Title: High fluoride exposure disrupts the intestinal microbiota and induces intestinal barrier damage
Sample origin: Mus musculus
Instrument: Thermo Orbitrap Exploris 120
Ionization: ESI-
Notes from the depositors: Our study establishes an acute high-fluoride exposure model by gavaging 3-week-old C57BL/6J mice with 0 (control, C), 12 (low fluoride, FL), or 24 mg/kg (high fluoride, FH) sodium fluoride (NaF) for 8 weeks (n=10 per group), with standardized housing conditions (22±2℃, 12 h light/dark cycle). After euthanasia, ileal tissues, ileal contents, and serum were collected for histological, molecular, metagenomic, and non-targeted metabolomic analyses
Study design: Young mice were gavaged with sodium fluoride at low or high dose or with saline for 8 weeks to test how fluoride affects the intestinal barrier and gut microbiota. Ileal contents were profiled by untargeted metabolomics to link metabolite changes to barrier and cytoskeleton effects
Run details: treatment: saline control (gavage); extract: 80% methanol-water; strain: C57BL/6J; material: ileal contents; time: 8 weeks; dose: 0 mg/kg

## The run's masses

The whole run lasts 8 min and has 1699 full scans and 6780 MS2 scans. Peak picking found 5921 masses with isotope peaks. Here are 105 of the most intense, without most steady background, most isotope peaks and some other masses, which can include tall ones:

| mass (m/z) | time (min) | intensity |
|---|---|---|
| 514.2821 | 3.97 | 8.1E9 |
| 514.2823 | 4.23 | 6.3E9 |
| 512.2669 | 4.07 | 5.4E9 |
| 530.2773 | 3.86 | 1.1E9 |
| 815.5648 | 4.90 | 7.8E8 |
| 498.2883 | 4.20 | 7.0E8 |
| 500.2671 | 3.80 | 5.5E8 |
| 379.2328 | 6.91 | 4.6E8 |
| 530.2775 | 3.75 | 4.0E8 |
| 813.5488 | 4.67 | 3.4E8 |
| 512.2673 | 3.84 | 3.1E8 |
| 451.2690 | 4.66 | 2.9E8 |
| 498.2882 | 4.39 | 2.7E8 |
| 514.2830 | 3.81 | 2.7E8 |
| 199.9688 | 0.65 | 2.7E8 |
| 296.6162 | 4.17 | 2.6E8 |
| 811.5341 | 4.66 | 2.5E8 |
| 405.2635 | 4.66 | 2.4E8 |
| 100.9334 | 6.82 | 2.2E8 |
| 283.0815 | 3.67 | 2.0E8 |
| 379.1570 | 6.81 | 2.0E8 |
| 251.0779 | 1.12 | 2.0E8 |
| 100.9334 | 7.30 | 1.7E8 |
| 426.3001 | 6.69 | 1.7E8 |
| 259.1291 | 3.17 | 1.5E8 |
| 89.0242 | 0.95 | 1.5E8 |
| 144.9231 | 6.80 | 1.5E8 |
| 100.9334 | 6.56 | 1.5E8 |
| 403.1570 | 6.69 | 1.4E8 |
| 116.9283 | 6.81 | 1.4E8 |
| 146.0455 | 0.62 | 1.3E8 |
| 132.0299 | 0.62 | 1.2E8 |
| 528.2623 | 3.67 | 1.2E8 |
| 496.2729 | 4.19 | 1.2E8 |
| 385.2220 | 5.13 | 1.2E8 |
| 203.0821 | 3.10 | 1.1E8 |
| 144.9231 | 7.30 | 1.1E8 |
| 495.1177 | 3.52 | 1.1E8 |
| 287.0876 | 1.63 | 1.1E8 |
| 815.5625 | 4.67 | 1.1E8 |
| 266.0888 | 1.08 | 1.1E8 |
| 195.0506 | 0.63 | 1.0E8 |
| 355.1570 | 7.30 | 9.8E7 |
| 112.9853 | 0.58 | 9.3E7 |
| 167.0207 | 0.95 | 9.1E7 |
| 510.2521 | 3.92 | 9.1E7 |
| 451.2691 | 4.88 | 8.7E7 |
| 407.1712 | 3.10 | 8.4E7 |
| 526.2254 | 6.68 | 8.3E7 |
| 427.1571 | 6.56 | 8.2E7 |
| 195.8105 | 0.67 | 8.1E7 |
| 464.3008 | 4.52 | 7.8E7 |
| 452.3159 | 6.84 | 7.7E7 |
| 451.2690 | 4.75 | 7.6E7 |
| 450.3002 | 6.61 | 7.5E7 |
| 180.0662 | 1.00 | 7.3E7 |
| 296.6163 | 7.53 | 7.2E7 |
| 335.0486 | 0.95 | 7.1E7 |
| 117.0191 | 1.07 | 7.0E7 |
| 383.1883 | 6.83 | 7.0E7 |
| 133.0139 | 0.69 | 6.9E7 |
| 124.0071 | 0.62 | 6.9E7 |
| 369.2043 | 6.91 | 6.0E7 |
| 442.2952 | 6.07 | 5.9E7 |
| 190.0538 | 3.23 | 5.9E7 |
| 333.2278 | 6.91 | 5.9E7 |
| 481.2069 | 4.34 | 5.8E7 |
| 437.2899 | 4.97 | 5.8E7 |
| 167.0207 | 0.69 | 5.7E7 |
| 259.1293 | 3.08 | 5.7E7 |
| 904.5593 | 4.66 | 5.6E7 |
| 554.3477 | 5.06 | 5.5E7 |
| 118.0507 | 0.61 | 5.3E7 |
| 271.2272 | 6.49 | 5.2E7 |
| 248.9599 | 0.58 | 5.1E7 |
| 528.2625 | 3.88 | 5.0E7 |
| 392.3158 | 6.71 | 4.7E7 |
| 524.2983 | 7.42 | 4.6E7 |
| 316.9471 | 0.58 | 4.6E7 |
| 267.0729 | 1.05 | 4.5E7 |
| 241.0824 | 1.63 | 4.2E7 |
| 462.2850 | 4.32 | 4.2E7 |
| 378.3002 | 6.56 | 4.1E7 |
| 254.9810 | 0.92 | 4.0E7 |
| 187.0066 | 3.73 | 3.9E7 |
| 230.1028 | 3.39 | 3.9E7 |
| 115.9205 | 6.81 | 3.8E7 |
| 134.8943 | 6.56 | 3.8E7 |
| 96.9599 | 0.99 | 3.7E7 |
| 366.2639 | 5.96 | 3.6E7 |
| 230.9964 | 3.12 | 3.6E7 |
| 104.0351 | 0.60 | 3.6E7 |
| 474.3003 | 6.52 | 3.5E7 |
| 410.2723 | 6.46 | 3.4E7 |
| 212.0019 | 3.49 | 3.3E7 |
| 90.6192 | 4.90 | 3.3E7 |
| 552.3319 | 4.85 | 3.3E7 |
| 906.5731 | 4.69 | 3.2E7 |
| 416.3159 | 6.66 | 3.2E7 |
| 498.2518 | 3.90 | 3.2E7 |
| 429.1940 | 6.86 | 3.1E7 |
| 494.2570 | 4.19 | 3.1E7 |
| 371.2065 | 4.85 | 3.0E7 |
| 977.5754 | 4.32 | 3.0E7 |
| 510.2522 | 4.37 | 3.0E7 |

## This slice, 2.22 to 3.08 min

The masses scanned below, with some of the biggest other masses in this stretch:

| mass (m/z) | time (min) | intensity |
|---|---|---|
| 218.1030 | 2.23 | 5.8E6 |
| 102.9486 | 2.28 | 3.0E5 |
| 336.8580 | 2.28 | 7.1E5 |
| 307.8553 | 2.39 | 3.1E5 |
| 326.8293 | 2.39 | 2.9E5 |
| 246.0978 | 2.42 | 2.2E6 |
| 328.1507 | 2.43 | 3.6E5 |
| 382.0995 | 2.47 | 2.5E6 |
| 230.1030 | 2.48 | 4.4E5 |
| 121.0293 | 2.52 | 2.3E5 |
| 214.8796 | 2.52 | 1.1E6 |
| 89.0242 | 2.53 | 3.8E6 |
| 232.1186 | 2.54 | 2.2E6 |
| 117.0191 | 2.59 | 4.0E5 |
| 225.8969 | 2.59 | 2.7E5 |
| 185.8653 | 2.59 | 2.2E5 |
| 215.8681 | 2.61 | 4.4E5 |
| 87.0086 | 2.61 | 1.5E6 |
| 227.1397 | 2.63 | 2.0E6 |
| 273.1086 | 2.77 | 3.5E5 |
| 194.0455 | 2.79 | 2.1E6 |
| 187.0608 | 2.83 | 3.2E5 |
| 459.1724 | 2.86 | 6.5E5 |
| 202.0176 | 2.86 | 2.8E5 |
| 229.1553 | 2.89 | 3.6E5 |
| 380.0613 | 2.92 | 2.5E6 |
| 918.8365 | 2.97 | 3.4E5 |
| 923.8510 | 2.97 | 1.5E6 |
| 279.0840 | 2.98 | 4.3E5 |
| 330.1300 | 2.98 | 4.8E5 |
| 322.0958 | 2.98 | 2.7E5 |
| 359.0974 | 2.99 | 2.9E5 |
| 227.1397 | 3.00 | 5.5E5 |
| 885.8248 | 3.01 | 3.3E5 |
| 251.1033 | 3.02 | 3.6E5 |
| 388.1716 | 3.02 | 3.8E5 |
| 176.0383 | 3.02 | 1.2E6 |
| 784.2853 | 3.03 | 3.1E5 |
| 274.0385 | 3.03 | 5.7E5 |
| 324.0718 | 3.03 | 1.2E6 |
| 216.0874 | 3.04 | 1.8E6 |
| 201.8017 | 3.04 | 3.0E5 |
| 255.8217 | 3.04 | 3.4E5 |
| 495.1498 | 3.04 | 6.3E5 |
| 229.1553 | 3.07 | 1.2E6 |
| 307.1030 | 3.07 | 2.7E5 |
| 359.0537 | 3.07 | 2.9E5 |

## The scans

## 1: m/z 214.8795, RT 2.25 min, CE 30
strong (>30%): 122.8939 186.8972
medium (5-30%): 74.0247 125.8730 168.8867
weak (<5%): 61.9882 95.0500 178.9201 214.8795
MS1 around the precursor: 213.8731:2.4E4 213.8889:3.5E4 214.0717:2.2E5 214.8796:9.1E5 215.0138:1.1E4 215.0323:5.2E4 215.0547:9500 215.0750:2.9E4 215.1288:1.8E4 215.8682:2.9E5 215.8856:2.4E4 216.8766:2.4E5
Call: Likely inorganic or metal-containing ion. Confidence 0.80.

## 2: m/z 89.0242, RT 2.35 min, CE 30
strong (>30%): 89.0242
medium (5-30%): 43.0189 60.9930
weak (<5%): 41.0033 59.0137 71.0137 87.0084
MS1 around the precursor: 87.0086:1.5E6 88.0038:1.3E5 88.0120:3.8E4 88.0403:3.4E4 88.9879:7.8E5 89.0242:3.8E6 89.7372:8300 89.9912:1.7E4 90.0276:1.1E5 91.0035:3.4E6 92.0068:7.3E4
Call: Composition C3H5O3-; not identified further. Possibly formed in the source. Confidence 1.00.
Peak formulas, by exact mass:
- 41.0033 C2HO-
- 43.0189 C2H3O-
- 59.0137 C2H3O2-
- 60.9930 CHO3-
- 71.0137 C3H3O2-
- 89.0242 precursor

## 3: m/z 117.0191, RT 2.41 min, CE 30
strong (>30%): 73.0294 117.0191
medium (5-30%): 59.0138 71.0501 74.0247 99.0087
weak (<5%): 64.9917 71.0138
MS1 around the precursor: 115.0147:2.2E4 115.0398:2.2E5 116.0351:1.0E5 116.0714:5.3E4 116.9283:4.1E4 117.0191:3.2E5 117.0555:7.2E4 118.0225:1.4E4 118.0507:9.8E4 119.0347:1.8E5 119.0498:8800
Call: Composition C4H5O4-; not identified further. Confidence 1.00.
Peak formulas, by exact mass:
- 59.0138 C2H3O2-
- 73.0294 C3H5O2-
- 99.0087 C4H3O3-
- 117.0191 precursor

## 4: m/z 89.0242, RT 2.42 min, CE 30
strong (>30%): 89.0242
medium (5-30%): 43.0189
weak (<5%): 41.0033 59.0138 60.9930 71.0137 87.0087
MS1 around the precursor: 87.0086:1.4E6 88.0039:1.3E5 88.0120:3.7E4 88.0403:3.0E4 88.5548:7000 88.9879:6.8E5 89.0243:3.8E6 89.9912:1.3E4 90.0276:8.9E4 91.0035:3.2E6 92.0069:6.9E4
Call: Composition C3H5O3-; not identified further. Possibly formed in the source. Confidence 1.00.
Peak formulas, by exact mass:
- 41.0033 C2HO-
- 43.0189 C2H3O-
- 59.0138 C2H3O2-
- 60.9930 CHO3-
- 71.0137 C3H3O2-
- 89.0242 precursor

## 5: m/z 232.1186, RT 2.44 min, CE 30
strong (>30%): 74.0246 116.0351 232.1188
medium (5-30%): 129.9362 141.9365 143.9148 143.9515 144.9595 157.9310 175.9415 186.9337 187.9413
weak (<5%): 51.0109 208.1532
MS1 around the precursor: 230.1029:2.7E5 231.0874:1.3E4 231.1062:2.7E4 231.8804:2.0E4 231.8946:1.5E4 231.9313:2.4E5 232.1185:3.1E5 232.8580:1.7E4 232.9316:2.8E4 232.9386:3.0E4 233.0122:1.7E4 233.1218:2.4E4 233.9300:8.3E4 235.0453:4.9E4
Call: C10H18NO5-; most likely C10H19NO5 as [M-H]-. No structure assigned. Confidence 1.00. Likely class: Carboxylic acids and derivatives.
Peak formulas, by exact mass:
- 74.0246 C2H4NO2-
- 116.0351 C4H6NO3-
- 232.1188 precursor
Ranked candidates for C10H19NO5 [M-H]-:
- O=C(O)CNC(=O)CC(O)CCCCCO (in silico), p=0.05
- CC(O)CCCC(O)CC(=O)NCC(=O)O (in silico), p=0.04
- CCCCC(O)C(O)CC(=O)NCC(=O)O (in silico), p=0.03
- something else, p=0.88

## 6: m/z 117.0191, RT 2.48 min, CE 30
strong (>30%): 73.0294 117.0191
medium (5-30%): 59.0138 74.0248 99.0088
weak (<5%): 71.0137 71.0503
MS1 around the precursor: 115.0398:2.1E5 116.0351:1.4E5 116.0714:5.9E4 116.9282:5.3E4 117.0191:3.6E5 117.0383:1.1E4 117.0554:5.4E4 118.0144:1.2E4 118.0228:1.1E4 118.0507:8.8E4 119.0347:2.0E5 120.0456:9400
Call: Composition C4H5O4-; not identified further. Confidence 1.00.
Peak formulas, by exact mass:
- 59.0138 C2H3O2-
- 73.0294 C3H5O2-
- 99.0088 C4H3O3-
- 117.0191 precursor

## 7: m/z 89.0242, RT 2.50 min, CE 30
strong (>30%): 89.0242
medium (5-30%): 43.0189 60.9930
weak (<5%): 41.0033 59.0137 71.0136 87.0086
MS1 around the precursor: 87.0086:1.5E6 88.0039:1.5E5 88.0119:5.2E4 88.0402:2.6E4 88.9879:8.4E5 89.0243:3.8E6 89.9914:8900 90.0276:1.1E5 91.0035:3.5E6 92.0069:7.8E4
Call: Composition C3H5O3-; not identified further. Possibly formed in the source. Confidence 1.00.
Peak formulas, by exact mass:
- 41.0033 C2HO-
- 43.0189 C2H3O-
- 59.0137 C2H3O2-
- 60.9930 CHO3-
- 71.0136 C3H3O2-
- 89.0242 precursor

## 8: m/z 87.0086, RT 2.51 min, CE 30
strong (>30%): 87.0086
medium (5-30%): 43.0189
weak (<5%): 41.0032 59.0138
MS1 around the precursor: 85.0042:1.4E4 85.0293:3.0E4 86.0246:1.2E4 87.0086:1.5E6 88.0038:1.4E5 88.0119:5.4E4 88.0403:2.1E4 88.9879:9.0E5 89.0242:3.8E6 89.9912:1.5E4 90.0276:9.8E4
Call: Composition C3H3O3-; not identified further. Confidence 1.00.
Peak formulas, by exact mass:
- 41.0032 C2HO-
- 43.0189 C2H3O-
- 59.0138 C2H3O2-
- 87.0086 precursor

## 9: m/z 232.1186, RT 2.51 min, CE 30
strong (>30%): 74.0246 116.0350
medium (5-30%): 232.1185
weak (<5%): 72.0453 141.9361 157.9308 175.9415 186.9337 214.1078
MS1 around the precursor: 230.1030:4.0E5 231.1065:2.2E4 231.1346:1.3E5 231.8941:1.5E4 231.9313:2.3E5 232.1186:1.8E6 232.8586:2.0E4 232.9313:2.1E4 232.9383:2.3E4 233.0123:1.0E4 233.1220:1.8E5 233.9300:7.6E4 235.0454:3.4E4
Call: C10H18NO5-; most likely C10H19NO5 as [M-H]-. No structure assigned. Confidence 1.00. Likely class: Carboxylic acids and derivatives.
Peak formulas, by exact mass:
- 74.0246 C2H4NO2-
- 116.0350 C4H6NO3-
- 232.1185 precursor
Ranked candidates for C10H19NO5 [M-H]-:
- O=C(O)CNC(=O)CC(O)CCCCCO (in silico), p=0.05
- CC(O)CCCC(O)CC(=O)NCC(=O)O (in silico), p=0.04
- CCCCC(O)C(O)CC(=O)NCC(=O)O (in silico), p=0.03
- something else, p=0.88

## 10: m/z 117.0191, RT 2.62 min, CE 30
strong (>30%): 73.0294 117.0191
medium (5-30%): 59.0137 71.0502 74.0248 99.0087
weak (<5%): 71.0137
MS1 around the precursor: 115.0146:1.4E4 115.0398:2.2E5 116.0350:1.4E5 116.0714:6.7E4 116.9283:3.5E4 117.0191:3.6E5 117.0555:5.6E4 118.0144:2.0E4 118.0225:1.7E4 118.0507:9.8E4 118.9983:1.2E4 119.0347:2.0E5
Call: Composition C4H5O4-; not identified further. Confidence 1.00.
Peak formulas, by exact mass:
- 59.0137 C2H3O2-
- 73.0294 C3H5O2-
- 99.0087 C4H3O3-
- 117.0191 precursor

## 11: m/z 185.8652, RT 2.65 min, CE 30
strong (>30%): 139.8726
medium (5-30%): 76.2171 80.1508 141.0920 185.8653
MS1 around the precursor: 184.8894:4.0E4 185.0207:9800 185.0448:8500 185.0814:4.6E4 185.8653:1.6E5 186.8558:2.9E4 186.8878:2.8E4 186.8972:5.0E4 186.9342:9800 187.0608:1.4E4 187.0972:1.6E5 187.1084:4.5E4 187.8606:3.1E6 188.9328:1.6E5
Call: Likely inorganic or metal-containing ion. Confidence 0.80.

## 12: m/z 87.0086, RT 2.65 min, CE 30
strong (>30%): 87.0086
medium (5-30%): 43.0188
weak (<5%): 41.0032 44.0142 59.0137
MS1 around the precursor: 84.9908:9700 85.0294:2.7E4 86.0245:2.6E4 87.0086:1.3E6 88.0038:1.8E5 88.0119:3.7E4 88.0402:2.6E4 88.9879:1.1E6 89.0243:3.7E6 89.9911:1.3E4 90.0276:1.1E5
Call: Composition C3H3O3-; not identified further. Confidence 1.00.
Peak formulas, by exact mass:
- 41.0032 C2HO-
- 43.0188 C2H3O-
- 59.0137 C2H3O2-
- 87.0086 precursor

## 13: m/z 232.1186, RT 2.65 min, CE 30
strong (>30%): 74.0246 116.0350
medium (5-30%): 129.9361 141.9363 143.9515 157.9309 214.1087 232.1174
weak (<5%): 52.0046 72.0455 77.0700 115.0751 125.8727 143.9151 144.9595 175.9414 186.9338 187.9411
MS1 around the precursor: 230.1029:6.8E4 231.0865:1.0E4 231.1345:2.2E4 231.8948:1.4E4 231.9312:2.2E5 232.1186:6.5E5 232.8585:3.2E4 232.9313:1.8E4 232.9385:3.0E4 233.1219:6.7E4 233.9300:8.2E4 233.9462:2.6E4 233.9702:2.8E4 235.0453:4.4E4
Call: C10H18NO5-; most likely C10H19NO5 as [M-H]-. No structure assigned. Confidence 1.00. Likely class: Carboxylic acids and derivatives.
Peak formulas, by exact mass:
- 74.0246 C2H4NO2-
- 116.0350 C4H6NO3-
- 214.1087 C10H16NO4-
- 232.1174 precursor
Ranked candidates for C10H19NO5 [M-H]-:
- O=C(O)CNC(=O)CC(O)CCCCCO (in silico), p=0.05
- CC(O)CCCC(O)CC(=O)NCC(=O)O (in silico), p=0.04
- CCCCC(O)C(O)CC(=O)NCC(=O)O (in silico), p=0.03
- something else, p=0.88

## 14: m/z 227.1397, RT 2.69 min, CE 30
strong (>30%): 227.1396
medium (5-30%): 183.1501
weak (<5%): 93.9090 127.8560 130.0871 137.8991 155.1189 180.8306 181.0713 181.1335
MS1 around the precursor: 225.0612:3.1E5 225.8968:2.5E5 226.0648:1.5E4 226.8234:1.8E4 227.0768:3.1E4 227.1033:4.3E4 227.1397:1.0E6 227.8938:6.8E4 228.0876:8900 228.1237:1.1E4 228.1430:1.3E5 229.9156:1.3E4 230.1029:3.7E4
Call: Composition C11H19N2O3-; not identified further. Confidence 1.00. Likely class: Carboxylic acids and derivatives.
Peak formulas, by exact mass:
- 130.0871 C6H12NO2-
- 155.1189 C8H15N2O-
- 181.1335 C10H17N2O-
- 183.1501 C10H19N2O-
- 227.1396 precursor

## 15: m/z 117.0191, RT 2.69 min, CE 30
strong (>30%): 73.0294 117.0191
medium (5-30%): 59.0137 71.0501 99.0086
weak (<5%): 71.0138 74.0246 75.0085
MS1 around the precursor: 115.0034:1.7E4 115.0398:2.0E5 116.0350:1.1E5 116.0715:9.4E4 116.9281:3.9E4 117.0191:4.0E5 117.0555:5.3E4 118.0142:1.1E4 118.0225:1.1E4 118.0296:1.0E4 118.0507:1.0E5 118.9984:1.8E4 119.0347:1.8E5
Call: Composition C4H5O4-; not identified further. Confidence 1.00.
Peak formulas, by exact mass:
- 59.0137 C2H3O2-
- 73.0294 C3H5O2-
- 99.0086 C4H3O3-
- 117.0191 precursor

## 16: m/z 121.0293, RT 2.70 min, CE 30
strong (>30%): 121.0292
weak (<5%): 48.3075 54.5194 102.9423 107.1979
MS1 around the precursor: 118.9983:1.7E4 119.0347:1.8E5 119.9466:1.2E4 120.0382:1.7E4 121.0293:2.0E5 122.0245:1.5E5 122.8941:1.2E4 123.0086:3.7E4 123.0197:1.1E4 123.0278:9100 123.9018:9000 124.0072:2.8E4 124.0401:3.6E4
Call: Tentative composition C7H5O2-. This scan alone may not settle the call.

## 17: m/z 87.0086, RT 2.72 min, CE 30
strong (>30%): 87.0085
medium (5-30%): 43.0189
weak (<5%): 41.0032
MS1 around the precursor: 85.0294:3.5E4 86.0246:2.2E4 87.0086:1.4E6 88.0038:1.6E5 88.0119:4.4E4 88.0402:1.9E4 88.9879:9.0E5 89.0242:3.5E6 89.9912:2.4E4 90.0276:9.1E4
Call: Composition C3H3O3-; not identified further. Confidence 1.00.
Peak formulas, by exact mass:
- 41.0032 C2HO-
- 43.0189 C2H3O-
- 87.0085 precursor

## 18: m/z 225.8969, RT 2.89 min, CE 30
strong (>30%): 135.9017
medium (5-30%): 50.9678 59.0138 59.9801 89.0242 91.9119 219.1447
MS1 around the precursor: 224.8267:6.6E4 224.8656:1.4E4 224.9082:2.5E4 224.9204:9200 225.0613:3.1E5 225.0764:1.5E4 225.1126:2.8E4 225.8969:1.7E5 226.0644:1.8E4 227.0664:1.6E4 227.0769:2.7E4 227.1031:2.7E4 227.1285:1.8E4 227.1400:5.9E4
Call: Likely inorganic or metal-containing ion. Confidence 0.80.

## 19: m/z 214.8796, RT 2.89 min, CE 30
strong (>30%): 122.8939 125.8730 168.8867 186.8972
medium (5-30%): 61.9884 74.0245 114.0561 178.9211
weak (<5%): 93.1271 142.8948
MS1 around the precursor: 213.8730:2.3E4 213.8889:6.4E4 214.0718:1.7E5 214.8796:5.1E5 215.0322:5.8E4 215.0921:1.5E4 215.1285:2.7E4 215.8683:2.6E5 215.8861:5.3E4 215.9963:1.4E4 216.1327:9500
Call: Likely inorganic or metal-containing ion. Confidence 0.80.

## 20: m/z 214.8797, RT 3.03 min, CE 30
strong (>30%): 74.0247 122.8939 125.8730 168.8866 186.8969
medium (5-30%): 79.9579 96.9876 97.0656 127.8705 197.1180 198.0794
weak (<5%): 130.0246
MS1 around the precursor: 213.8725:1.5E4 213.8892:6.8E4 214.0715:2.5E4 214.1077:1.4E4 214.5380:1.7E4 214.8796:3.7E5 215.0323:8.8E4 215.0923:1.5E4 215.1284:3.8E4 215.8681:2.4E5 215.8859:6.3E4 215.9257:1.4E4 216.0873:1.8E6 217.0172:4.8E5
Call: Likely inorganic or metal-containing ion. Confidence 0.80.

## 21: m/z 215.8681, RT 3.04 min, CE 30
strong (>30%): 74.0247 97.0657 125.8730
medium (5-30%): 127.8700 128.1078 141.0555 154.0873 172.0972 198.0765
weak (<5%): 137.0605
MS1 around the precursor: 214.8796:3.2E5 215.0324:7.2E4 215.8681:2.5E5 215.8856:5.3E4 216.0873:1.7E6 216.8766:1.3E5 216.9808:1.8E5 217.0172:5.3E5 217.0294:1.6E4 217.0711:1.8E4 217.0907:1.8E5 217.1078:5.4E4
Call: Formula: undetermined. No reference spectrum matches. The spectrum may be mixed.

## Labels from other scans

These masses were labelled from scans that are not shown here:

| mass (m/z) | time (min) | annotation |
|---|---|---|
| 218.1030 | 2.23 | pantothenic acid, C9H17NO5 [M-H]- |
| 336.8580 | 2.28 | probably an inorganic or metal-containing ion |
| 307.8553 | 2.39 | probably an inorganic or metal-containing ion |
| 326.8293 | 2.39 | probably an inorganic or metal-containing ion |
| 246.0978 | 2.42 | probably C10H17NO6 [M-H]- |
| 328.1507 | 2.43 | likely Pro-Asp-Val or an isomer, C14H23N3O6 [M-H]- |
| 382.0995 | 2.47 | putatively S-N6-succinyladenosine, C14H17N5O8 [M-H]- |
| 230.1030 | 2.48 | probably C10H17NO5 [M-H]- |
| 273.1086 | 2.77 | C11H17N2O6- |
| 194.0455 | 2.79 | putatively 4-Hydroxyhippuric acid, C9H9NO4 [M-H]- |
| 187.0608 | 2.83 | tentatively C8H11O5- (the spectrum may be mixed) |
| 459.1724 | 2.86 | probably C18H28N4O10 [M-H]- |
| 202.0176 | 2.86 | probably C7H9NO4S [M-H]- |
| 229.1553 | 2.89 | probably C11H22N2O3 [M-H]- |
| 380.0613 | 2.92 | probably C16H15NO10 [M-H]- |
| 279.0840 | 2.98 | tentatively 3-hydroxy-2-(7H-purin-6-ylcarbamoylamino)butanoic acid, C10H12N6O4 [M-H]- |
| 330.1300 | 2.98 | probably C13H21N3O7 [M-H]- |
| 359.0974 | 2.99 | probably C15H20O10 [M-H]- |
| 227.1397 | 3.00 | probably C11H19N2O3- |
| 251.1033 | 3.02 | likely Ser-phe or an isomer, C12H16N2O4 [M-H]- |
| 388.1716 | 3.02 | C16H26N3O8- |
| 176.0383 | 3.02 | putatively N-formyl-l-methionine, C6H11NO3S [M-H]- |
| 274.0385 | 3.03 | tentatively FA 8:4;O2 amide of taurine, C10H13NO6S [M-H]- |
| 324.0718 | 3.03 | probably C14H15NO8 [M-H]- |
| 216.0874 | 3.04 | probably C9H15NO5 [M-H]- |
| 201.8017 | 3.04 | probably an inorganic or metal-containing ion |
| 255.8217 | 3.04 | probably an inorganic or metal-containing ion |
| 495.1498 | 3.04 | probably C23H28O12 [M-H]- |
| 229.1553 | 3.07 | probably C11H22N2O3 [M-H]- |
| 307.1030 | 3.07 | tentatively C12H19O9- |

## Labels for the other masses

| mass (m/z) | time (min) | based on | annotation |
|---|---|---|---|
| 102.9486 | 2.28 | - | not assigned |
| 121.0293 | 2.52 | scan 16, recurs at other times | tentatively C7H5O2- (perhaps background, or a peak's tail) |
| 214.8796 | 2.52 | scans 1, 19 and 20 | probably an inorganic or metal-containing ion |
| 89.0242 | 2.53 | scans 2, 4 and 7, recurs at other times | C3H5O3- (perhaps background, or a peak's tail) |
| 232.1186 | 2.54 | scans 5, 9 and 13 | probably C10H19NO5 [M-H]- |
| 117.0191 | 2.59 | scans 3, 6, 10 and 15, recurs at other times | C4H5O4- (perhaps background, or a peak's tail) |
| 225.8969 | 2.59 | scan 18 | probably an inorganic or metal-containing ion |
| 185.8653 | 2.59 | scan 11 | probably an inorganic or metal-containing ion |
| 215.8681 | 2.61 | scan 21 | not assigned |
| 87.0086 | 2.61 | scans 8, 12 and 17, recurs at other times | C3H3O3- (perhaps background, or a peak's tail) |
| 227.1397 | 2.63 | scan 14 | C11H19N2O3- |
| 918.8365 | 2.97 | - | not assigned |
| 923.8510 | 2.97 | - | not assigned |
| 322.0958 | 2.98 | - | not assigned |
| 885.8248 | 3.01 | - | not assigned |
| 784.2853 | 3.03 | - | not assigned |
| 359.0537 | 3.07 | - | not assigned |